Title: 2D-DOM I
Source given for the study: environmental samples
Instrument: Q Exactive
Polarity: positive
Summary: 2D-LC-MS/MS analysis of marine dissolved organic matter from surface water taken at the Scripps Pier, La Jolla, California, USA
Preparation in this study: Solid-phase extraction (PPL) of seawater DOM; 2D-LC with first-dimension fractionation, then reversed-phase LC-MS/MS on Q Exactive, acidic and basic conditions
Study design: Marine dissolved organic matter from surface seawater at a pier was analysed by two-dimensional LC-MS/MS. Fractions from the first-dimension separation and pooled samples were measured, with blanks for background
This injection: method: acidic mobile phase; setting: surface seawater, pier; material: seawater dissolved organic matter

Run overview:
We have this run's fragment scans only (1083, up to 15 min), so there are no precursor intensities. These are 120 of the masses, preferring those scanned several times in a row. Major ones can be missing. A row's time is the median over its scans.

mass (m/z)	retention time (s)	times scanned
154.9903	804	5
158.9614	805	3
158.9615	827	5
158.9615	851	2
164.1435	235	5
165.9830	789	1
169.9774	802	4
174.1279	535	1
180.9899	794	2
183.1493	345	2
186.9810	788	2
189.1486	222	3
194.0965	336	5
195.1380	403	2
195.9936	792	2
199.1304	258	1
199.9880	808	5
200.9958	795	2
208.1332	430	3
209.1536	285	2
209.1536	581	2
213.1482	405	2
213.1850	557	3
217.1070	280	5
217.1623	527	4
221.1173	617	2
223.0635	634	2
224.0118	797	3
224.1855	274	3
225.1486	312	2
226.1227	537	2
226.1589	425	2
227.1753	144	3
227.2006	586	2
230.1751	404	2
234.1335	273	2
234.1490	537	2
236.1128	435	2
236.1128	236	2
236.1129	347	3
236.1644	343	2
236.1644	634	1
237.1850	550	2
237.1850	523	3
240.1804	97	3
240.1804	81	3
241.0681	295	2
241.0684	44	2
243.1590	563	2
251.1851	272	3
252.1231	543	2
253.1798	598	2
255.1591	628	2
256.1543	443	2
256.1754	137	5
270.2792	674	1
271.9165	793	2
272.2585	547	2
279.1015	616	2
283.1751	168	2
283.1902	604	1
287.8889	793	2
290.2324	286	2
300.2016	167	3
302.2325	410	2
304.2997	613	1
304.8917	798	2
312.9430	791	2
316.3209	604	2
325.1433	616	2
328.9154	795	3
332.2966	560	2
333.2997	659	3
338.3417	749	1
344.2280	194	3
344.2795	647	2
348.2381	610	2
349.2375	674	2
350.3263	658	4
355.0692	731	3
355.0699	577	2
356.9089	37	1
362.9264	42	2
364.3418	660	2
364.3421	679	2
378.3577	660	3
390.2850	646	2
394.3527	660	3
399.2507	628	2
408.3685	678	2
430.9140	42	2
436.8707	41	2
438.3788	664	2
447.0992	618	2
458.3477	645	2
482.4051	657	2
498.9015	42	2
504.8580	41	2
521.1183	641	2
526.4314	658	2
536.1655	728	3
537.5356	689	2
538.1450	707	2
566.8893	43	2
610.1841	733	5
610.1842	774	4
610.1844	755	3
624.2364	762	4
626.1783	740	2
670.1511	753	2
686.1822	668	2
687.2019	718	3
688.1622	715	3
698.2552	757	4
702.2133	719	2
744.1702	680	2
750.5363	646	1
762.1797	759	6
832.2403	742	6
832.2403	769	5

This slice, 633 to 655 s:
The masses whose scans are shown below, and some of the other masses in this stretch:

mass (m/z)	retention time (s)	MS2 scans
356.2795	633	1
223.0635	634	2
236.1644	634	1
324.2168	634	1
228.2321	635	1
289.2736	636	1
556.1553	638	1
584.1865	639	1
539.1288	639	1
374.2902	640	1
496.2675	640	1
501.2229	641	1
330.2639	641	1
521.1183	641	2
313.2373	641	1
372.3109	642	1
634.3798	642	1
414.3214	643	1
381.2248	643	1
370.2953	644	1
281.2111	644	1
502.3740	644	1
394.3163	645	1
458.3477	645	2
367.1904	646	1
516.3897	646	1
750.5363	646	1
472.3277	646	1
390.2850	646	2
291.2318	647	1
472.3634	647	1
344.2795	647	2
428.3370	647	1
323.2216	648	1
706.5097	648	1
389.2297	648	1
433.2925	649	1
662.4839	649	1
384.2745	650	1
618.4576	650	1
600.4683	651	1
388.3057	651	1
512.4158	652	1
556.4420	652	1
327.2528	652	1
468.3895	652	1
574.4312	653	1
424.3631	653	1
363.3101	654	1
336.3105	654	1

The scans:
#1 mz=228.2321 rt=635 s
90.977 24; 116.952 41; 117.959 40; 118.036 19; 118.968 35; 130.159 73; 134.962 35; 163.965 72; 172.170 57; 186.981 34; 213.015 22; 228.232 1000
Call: Ion C14H30NO+, likely [M+H]+ of C14H29NO; structure open.

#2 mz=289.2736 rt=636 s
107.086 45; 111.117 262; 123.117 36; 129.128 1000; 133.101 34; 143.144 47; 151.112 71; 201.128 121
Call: Best ion formula, uncertain: C17H37O3+. (p = 0.58).
Annotated peaks: 107.086 = C8H11+; 111.117 = C8H15+; 129.128 = C8H17O+; 143.144 = C9H19O+

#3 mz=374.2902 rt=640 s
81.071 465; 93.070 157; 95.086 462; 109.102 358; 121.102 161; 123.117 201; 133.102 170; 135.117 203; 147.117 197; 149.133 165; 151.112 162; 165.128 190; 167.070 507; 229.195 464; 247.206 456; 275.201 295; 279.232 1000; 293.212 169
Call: Ion C20H40NO5+, likely [M+NH4]+ of C20H36O5; structure open. (p = 0.98).
Annotated peaks: 81.071 = C6H9+; 93.070 = C7H9+; 95.086 = C7H11+; 109.102 = C8H13+; 121.102 = C9H13+; 123.117 = C9H15+; 133.102 = C10H13+; 135.117 = C10H15+; 147.117 = C11H15+; 149.133 = C11H17+; 151.112 = C10H15O+; 165.128 = C11H17O+; 167.070 = C9H11O3+; 229.195 = C17H25+; 247.206 = C17H27O+; 275.201 = C18H27O2+; 279.232 = C18H31O2+; 293.212 = C18H29O3+

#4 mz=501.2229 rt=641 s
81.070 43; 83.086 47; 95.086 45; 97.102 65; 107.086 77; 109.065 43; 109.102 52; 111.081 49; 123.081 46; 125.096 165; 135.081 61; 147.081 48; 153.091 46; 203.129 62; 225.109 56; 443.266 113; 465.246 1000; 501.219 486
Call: Ion C23H39ClNaO8+, likely [M+Na]+ of C23H39ClO8; structure open. (p = 0.92). Class: Carboxylic acids and derivatives.
Annotated peaks: 81.070 = C6H9+; 83.086 = C6H11+; 95.086 = C7H11+; 97.102 = C7H13+; 107.086 = C8H11+; 109.065 = C7H9O+; 109.102 = C8H13+; 111.081 = C7H11O+; 123.081 = C8H11O+; 125.096 = C8H13O+; 135.081 = C9H11O+; 147.081 = C10H11O+; 153.091 = C9H13O2+; 203.129 = C10H19O4+; 443.266 = C23H39O8+; 465.246 = C23H38NaO8+; 501.219 = C23H39ClNaO8+ (precursor)
Possible structures for C23H39ClO8 [M+Na]+ (probability): COC(=O)CCCCCCCC(=O)OCC(CCl)OC(=O)CCCCCCCC(=O)OC (in silico) 13%; COC(=O)CCCCCCCC(=O)OCC(Cl)COC(=O)CCCCCCCC(=O)OC (in silico) 4%; something else 83%

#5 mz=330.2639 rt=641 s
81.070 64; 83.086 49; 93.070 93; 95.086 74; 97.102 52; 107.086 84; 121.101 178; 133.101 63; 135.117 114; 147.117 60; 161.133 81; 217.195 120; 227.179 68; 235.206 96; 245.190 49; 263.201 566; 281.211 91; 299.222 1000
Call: The ion is C18H36NO4+. (p = 1.00).
Annotated peaks: 81.070 = C6H9+; 83.086 = C6H11+; 93.070 = C7H9+; 95.086 = C7H11+; 97.102 = C7H13+; 107.086 = C8H11+; 121.101 = C9H13+; 133.101 = C10H13+; 135.117 = C10H15+; 147.117 = C11H15+; 161.133 = C12H17+; 217.195 = C16H25+; 227.179 = C17H23+; 235.206 = C16H27O+; 245.190 = C17H25O+; 263.201 = C17H27O2+; 281.211 = C17H29O3+; 299.222 = C17H31O4+

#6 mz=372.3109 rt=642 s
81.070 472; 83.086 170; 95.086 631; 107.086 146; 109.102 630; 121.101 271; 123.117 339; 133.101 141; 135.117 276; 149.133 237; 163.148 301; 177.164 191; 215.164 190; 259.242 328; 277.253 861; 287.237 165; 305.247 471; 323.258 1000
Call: Ion C21H42NO4+, likely [M+NH4]+ of C21H38O4; structure open. (p = 0.99).
Annotated peaks: 81.070 = C6H9+; 83.086 = C6H11+; 95.086 = C7H11+; 107.086 = C8H11+; 109.102 = C8H13+; 121.101 = C9H13+; 123.117 = C9H15+; 133.101 = C10H13+; 135.117 = C10H15+; 149.133 = C11H17+; 163.148 = C12H19+; 177.164 = C13H21+; 215.164 = C12H23O3+; 259.242 = C19H31+; 277.253 = C19H33O+; 287.237 = C20H31O+; 305.247 = C20H33O2+; 323.258 = C20H35O3+

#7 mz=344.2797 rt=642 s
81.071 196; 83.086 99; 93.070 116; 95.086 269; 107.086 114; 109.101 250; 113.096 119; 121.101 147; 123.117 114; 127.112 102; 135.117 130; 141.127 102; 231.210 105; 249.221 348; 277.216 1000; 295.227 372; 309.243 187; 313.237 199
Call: The ion is C19H38NO4+. (p = 1.00).
Annotated peaks: 81.071 = C6H9+; 83.086 = C6H11+; 93.070 = C7H9+; 95.086 = C7H11+; 107.086 = C8H11+; 109.101 = C8H13+; 113.096 = C7H13O+; 121.101 = C9H13+; 123.117 = C9H15+; 127.112 = C8H15O+; 135.117 = C10H15+; 141.127 = C9H17O+; 231.210 = C17H27+; 249.221 = C17H29O+; 277.216 = C18H29O2+; 295.227 = C18H31O3+; 309.243 = C19H33O3+; 313.237 = C18H33O4+

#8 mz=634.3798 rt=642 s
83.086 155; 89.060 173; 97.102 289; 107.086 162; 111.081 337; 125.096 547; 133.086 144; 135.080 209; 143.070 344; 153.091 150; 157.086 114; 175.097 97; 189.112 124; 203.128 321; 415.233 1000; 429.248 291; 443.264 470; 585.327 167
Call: Ion C31H56NO12+, likely [M+NH4]+ of C31H52O12; structure open. (p = 0.97).
Annotated peaks: 83.086 = C6H11+; 89.060 = C4H9O2+; 97.102 = C7H13+; 107.086 = C8H11+; 111.081 = C7H11O+; 125.096 = C8H13O+; 133.086 = C6H13O3+; 135.080 = C9H11O+; 143.070 = C7H11O3+; 153.091 = C9H13O2+; 157.086 = C8H13O3+; 175.097 = C8H15O4+; 189.112 = C9H17O4+; 203.128 = C10H19O4+; 415.233 = C21H35O8+; 429.248 = C22H37O8+; 443.264 = C23H39O8+; 585.327 = C30H49O11+

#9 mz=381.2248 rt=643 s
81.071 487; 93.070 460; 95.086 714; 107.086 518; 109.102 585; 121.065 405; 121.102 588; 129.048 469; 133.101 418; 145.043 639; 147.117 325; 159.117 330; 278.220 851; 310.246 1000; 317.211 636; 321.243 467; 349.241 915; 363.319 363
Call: By mass alone: 159.117 C12H15+, 147.117 C11H15+, 133.101 C10H13+, 121.102 C9H13+, 121.065 C8H9O+, 109.102 C8H13+, 107.086 C8H11+, 95.086 C7H11+, 93.070 C7H9+, 81.071 C6H9+.

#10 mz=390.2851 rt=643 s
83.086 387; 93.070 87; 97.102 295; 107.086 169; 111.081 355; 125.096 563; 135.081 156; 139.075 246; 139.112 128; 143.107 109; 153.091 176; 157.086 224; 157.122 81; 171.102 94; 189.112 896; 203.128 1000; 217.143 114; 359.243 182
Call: The ion is C20H40NO6+. (p = 0.99).
Annotated peaks: 83.086 = C6H11+; 93.070 = C7H9+; 97.102 = C7H13+; 107.086 = C8H11+; 111.081 = C7H11O+; 125.096 = C8H13O+; 135.081 = C9H11O+; 139.075 = C8H11O2+; 139.112 = C9H15O+; 143.107 = C8H15O2+; 153.091 = C9H13O2+; 157.086 = C8H13O3+; 157.122 = C9H17O2+; 171.102 = C9H15O3+; 189.112 = C9H17O4+; 203.128 = C10H19O4+; 217.143 = C11H21O4+; 359.243 = C19H35O6+

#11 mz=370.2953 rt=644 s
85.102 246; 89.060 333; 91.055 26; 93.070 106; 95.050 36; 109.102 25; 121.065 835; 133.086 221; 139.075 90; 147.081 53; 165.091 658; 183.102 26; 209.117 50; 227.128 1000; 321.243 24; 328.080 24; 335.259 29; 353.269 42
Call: Ion C21H40NO4+, likely [M+NH4]+ of C21H36O4; structure open. (p = 0.99). Class: Phenol ethers.
Annotated peaks: 85.102 = C6H13+; 93.070 = C7H9+; 121.065 = C8H9O+; 139.075 = C8H11O2+; 147.081 = C10H11O+; 165.091 = C10H13O2+; 227.128 = C12H19O4+; 353.269 = C21H37O4+
Possible structures for C21H36O4 [M+NH4]+ (probability): CCCCCCC(C)(C)c1ccc(OCCOCCOCCO)cc1 29%; something else 71%

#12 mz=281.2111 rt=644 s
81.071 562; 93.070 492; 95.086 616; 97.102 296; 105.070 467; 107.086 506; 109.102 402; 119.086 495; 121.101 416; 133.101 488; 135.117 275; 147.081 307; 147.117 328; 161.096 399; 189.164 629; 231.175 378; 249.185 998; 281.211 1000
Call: The ion is C17H29O3+. (p = 1.00).
Annotated peaks: 81.071 = C6H9+; 93.070 = C7H9+; 95.086 = C7H11+; 97.102 = C7H13+; 105.070 = C8H9+; 107.086 = C8H11+; 109.102 = C8H13+; 119.086 = C9H11+; 121.101 = C9H13+; 133.101 = C10H13+; 135.117 = C10H15+; 147.081 = C10H11O+; 147.117 = C11H15+; 189.164 = C14H21+; 231.175 = C16H23O+; 249.185 = C16H25O2+; 281.211 = C17H29O3+ (precursor)

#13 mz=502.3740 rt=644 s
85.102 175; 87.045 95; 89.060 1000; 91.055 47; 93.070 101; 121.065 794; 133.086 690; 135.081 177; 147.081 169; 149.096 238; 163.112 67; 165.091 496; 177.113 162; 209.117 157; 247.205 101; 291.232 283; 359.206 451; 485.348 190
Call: The ion is C27H52NO7+. (p = 1.00). Class: Benzene and substituted derivatives.
Annotated peaks: 85.102 = C6H13+; 87.045 = C4H7O2+; 91.055 = C7H7+; 93.070 = C7H9+; 121.065 = C8H9O+; 135.081 = C9H11O+; 147.081 = C10H11O+; 149.096 = C10H13O+; 163.112 = C11H15O+; 165.091 = C10H13O2+; 209.117 = C12H17O3+; 247.205 = C17H27O+; 359.206 = C18H31O7+; 485.348 = C27H49O7+

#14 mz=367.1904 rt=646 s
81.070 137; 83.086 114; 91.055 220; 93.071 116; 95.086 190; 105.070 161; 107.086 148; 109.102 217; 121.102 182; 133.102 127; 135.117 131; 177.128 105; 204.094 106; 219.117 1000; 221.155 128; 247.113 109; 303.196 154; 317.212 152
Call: Best ion formula, uncertain: C23H27O4+. (p = 0.57).
Annotated peaks: 81.070 = C6H9+; 83.086 = C6H11+; 91.055 = C7H7+; 93.071 = C7H9+; 95.086 = C7H11+; 105.070 = C8H9+; 107.086 = C8H11+; 109.102 = C8H13+; 121.102 = C9H13+; 133.102 = C10H13+; 135.117 = C10H15+; 177.128 = C12H17O+; 204.094 = C16H12+•; 219.117 = C17H15+; 221.155 = C14H21O2+; 247.113 = C18H15O+

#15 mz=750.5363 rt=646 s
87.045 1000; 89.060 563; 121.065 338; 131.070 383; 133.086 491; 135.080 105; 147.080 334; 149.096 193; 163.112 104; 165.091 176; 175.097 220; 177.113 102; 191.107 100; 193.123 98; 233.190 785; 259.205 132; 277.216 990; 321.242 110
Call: Ion C39H76NO12+, likely [M+NH4]+ of C39H72O12; structure open. (p = 0.97).
Annotated peaks: 87.045 = C4H7O2+; 89.060 = C4H9O2+; 121.065 = C8H9O+; 131.070 = C6H11O3+; 133.086 = C6H13O3+; 135.080 = C9H11O+; 147.080 = C10H11O+; 149.096 = C10H13O+; 163.112 = C11H15O+; 165.091 = C10H13O2+; 175.097 = C8H15O4+; 177.113 = C8H17O4+; 191.107 = C12H15O2+; 193.123 = C12H17O2+; 233.190 = C16H25O+; 259.205 = C18H27O+; 277.216 = C18H29O2+; 321.242 = C20H33O3+

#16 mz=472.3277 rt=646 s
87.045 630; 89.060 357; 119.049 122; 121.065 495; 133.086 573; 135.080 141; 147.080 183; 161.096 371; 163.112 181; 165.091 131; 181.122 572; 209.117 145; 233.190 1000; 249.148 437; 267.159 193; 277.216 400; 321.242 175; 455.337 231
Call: Ion C25H46NO7+, likely [M+NH4]+ of C25H42O7; structure open. (p = 0.91).
Annotated peaks: 87.045 = C4H7O2+; 119.049 = C8H7O+; 121.065 = C8H9O+; 135.080 = C9H11O+; 147.080 = C10H11O+; 161.096 = C11H13O+; 163.112 = C11H15O+; 165.091 = C10H13O2+; 181.122 = C11H17O2+; 209.117 = C12H17O3+; 233.190 = C16H25O+; 249.148 = C15H21O3+; 267.159 = C15H23O4+; 277.216 = C18H29O2+; 321.242 = C20H33O3+

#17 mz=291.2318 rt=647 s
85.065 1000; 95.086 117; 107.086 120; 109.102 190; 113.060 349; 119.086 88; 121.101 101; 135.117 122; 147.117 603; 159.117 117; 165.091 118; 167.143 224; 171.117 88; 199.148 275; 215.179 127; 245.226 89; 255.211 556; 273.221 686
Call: The ion is C19H31O2+. (p = 1.00).
Annotated peaks: 85.065 = C5H9O+; 95.086 = C7H11+; 107.086 = C8H11+; 109.102 = C8H13+; 113.060 = C6H9O2+; 119.086 = C9H11+; 121.101 = C9H13+; 135.117 = C10H15+; 147.117 = C11H15+; 159.117 = C12H15+; 165.091 = C10H13O2+; 167.143 = C11H19O+; 215.179 = C16H23+; 245.226 = C18H29+; 255.211 = C19H27+; 273.221 = C19H29O+

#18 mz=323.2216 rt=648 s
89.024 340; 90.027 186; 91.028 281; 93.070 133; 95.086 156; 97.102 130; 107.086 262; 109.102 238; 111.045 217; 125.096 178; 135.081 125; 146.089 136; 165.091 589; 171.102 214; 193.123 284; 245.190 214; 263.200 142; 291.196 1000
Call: Ion C19H31O4+, likely [M+H]+ of C19H30O4; structure open. (p = 0.92).
Annotated peaks: 89.024 = C3H5O3+; 93.070 = C7H9+; 95.086 = C7H11+; 97.102 = C7H13+; 107.086 = C8H11+; 109.102 = C8H13+; 111.045 = C6H7O2+; 125.096 = C8H13O+; 135.081 = C9H11O+; 165.091 = C10H13O2+; 171.102 = C9H15O3+; 193.123 = C12H17O2+; 245.190 = C17H25O+; 263.200 = C17H27O2+; 291.196 = C18H27O3+

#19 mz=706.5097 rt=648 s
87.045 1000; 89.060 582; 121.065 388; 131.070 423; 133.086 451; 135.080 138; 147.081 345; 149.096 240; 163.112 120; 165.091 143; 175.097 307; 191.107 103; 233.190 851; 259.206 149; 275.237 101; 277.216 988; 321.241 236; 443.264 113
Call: Ion C37H72NO11+, likely [M+NH4]+ of C37H68O11; structure open. (p = 0.93).
Annotated peaks: 87.045 = C4H7O2+; 121.065 = C8H9O+; 131.070 = C6H11O3+; 135.080 = C9H11O+; 147.081 = C10H11O+; 149.096 = C10H13O+; 163.112 = C11H15O+; 165.091 = C10H13O2+; 175.097 = C8H15O4+; 191.107 = C12H15O2+; 233.190 = C16H25O+; 259.206 = C18H27O+; 275.237 = C19H31O+; 277.216 = C18H29O2+

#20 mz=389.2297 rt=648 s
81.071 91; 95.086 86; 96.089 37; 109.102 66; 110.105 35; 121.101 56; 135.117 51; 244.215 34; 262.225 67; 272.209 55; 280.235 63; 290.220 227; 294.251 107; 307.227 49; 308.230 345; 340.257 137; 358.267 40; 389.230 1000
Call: The ion is C21H34NaO5+. Another ion of the same compound would help confirm this.

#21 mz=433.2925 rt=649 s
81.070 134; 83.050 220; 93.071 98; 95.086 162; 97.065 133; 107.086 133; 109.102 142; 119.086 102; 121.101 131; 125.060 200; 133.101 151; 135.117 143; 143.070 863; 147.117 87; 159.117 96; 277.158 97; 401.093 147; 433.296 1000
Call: The ion is C26H41O5+. (p = 1.00).
Annotated peaks: 81.070 = C6H9+; 83.050 = C5H7O+; 93.071 = C7H9+; 95.086 = C7H11+; 97.065 = C6H9O+; 107.086 = C8H11+; 109.102 = C8H13+; 119.086 = C9H11+; 121.101 = C9H13+; 125.060 = C7H9O2+; 133.101 = C10H13+; 135.117 = C10H15+; 143.070 = C7H11O3+; 147.117 = C11H15+; 159.117 = C12H15+; 433.296 = C26H41O5+ (precursor)

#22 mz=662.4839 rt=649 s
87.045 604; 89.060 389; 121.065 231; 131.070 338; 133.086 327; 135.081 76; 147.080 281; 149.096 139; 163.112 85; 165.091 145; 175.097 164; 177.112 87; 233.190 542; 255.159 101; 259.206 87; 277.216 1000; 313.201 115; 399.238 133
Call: Ion C35H68NO10+, likely [M+NH4]+ of C35H64O10; structure open. (p = 0.96).
Annotated peaks: 87.045 = C4H7O2+; 121.065 = C8H9O+; 131.070 = C6H11O3+; 135.081 = C9H11O+; 147.080 = C10H11O+; 149.096 = C10H13O+; 163.112 = C11H15O+; 165.091 = C10H13O2+; 175.097 = C8H15O4+; 233.190 = C16H25O+; 255.159 = C14H23O4+; 259.206 = C18H27O+; 277.216 = C18H29O2+; 313.201 = C17H29O5+

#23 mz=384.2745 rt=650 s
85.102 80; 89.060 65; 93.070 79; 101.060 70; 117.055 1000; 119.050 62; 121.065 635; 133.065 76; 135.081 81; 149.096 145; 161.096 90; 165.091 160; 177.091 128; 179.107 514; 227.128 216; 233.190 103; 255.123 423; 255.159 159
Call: The ion is C21H38NO5+. (p = 1.00). Class: Benzene and substituted derivatives.
Annotated peaks: 85.102 = C6H13+; 93.070 = C7H9+; 101.060 = C5H9O2+; 117.055 = C5H9O3+; 119.050 = C8H7O+; 121.065 = C8H9O+; 133.065 = C9H9O+; 135.081 = C9H11O+; 149.096 = C10H13O+; 161.096 = C11H13O+; 165.091 = C10H13O2+; 177.091 = C11H13O2+; 179.107 = C11H15O2+; 227.128 = C12H19O4+; 233.190 = C16H25O+; 255.123 = C13H19O5+; 255.159 = C14H23O4+

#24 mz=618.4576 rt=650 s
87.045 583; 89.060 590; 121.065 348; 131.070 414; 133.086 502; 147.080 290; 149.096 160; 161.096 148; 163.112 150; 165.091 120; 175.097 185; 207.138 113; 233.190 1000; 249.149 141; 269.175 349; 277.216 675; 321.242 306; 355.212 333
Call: Ion C33H64NO9+, likely [M+NH4]+ of C33H60O9; structure open. (p = 0.95).
Annotated peaks: 87.045 = C4H7O2+; 121.065 = C8H9O+; 131.070 = C6H11O3+; 147.080 = C10H11O+; 149.096 = C10H13O+; 161.096 = C11H13O+; 163.112 = C11H15O+; 165.091 = C10H13O2+; 175.097 = C8H15O4+; 207.138 = C13H19O2+; 233.190 = C16H25O+; 249.149 = C15H21O3+; 269.175 = C15H25O4+; 277.216 = C18H29O2+; 321.242 = C20H33O3+

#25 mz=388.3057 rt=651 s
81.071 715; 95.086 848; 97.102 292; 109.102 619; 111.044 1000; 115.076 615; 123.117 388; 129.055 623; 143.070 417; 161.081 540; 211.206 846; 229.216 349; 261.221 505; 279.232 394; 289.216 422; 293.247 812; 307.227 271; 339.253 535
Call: The ion is C21H42NO5+. (p = 1.00).
Annotated peaks: 81.071 = C6H9+; 95.086 = C7H11+; 97.102 = C7H13+; 109.102 = C8H13+; 111.044 = C6H7O2+; 115.076 = C6H11O2+; 123.117 = C9H15+; 129.055 = C6H9O3+; 143.070 = C7H11O3+; 161.081 = C7H13O4+; 211.206 = C14H27O+; 229.216 = C14H29O2+; 261.221 = C18H29O+; 279.232 = C18H31O2+; 289.216 = C19H29O2+; 293.247 = C19H33O2+; 307.227 = C19H31O3+; 339.253 = C20H35O4+

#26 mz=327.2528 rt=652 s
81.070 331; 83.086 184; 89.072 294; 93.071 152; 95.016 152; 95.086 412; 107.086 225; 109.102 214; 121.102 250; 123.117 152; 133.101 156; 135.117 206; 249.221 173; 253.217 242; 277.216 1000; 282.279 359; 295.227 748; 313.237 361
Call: Tentatively the lipid FA 18:2;O2 methyl ester (C19H34O4, [M+H]+). (p = 0.52).
Annotated peaks: 81.070 = C6H9+; 83.086 = C6H11+; 93.071 = C7H9+; 95.086 = C7H11+; 107.086 = C8H11+; 109.102 = C8H13+; 121.102 = C9H13+; 123.117 = C9H15+; 133.101 = C10H13+; 135.117 = C10H15+; 253.217 = C16H29O2+; 277.216 = C18H29O2+; 295.227 = C18H31O3+; 313.237 = C18H33O4+

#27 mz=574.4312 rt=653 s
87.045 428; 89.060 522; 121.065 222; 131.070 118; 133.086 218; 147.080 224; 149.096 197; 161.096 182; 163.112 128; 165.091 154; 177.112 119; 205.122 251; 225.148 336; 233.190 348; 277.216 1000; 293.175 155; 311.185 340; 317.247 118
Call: Ion C31H60NO8+, likely [M+NH4]+ of C31H56O8; structure open. (p = 0.98).
Annotated peaks: 87.045 = C4H7O2+; 121.065 = C8H9O+; 131.070 = C6H11O3+; 147.080 = C10H11O+; 149.096 = C10H13O+; 161.096 = C11H13O+; 163.112 = C11H15O+; 165.091 = C10H13O2+; 205.122 = C13H17O2+; 225.148 = C13H21O3+; 233.190 = C16H25O+; 277.216 = C18H29O2+; 293.175 = C17H25O4+; 311.185 = C17H27O5+

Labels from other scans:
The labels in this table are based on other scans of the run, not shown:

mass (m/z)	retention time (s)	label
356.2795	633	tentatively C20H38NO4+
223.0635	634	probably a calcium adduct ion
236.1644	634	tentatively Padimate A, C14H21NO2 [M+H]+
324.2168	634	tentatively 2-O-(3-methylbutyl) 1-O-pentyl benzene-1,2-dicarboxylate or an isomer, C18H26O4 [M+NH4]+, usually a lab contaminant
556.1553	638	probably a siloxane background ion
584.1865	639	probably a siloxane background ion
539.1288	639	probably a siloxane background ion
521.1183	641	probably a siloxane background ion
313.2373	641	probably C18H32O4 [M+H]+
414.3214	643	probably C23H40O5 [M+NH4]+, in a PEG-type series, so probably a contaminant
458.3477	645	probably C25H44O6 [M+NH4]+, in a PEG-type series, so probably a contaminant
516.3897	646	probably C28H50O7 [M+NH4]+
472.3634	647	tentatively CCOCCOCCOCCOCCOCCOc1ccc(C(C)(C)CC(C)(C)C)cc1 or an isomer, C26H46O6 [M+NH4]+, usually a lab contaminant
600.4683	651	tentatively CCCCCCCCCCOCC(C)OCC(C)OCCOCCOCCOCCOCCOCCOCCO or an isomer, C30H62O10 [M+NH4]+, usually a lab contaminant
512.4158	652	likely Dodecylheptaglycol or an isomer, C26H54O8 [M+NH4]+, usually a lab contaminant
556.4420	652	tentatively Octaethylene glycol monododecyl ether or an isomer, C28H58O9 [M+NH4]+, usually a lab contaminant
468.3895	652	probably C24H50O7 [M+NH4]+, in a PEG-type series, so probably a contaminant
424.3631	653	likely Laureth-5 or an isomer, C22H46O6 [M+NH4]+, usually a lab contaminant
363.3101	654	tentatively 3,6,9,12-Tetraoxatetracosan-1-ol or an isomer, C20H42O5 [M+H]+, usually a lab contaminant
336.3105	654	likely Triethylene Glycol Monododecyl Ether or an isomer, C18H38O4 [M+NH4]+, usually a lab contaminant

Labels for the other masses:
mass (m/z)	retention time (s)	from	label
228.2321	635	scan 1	probably C14H29NO [M+H]+
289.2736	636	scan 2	tentatively C17H37O3+
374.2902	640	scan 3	probably C20H36O5 [M+NH4]+
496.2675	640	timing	probably [M+NH4]+ of the molecule that gives 501.2229 (C23H39ClO8)
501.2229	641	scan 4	probably C23H39ClO8 [M+Na]+
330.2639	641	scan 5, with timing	probably [M+NH4]+ of the molecule that gives 313.2373 (C18H32O4)
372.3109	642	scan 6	probably C21H38O4 [M+NH4]+
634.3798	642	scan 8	probably C31H52O12 [M+NH4]+
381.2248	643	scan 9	unknown
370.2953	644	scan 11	probably C21H36O4 [M+NH4]+, in a PEG-type series, so probably a contaminant
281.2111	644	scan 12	C17H29O3+
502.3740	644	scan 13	C27H52NO7+, in a PEG-type series, so probably a contaminant
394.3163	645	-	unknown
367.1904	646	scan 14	tentatively C23H27O4+
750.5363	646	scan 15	probably C39H72O12 [M+NH4]+, in a PEG-type series, so probably a contaminant
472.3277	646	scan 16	probably C25H42O7 [M+NH4]+
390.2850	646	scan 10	C20H40NO6+
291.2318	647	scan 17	C19H31O2+
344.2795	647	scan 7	C19H38NO4+
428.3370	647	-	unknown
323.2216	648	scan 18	probably C19H30O4 [M+H]+
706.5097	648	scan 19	probably C37H68O11 [M+NH4]+, in a PEG-type series, so probably a contaminant
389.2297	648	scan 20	probably C21H34NaO5+
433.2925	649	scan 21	C26H41O5+
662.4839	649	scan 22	probably C35H64O10 [M+NH4]+, in a PEG-type series, so probably a contaminant
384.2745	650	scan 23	C21H38NO5+
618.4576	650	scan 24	probably C33H60O9 [M+NH4]+, in a PEG-type series, so probably a contaminant
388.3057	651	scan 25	C21H42NO5+
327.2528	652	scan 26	tentatively FA 18:2;O2 methyl ester, C19H34O4 [M+H]+
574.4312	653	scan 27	probably C31H56O8 [M+NH4]+, in a PEG-type series, so probably a contaminant

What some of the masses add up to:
- At 641 s, 2 masses probably come from one molecule, C23H39ClO8: 501.2229 [M+Na]+ and 496.2675 [M+NH4]+.
- At 641 s, 2 masses probably come from one molecule, C18H32O4: 313.2373 [M+H]+ and 330.2639 [M+NH4]+.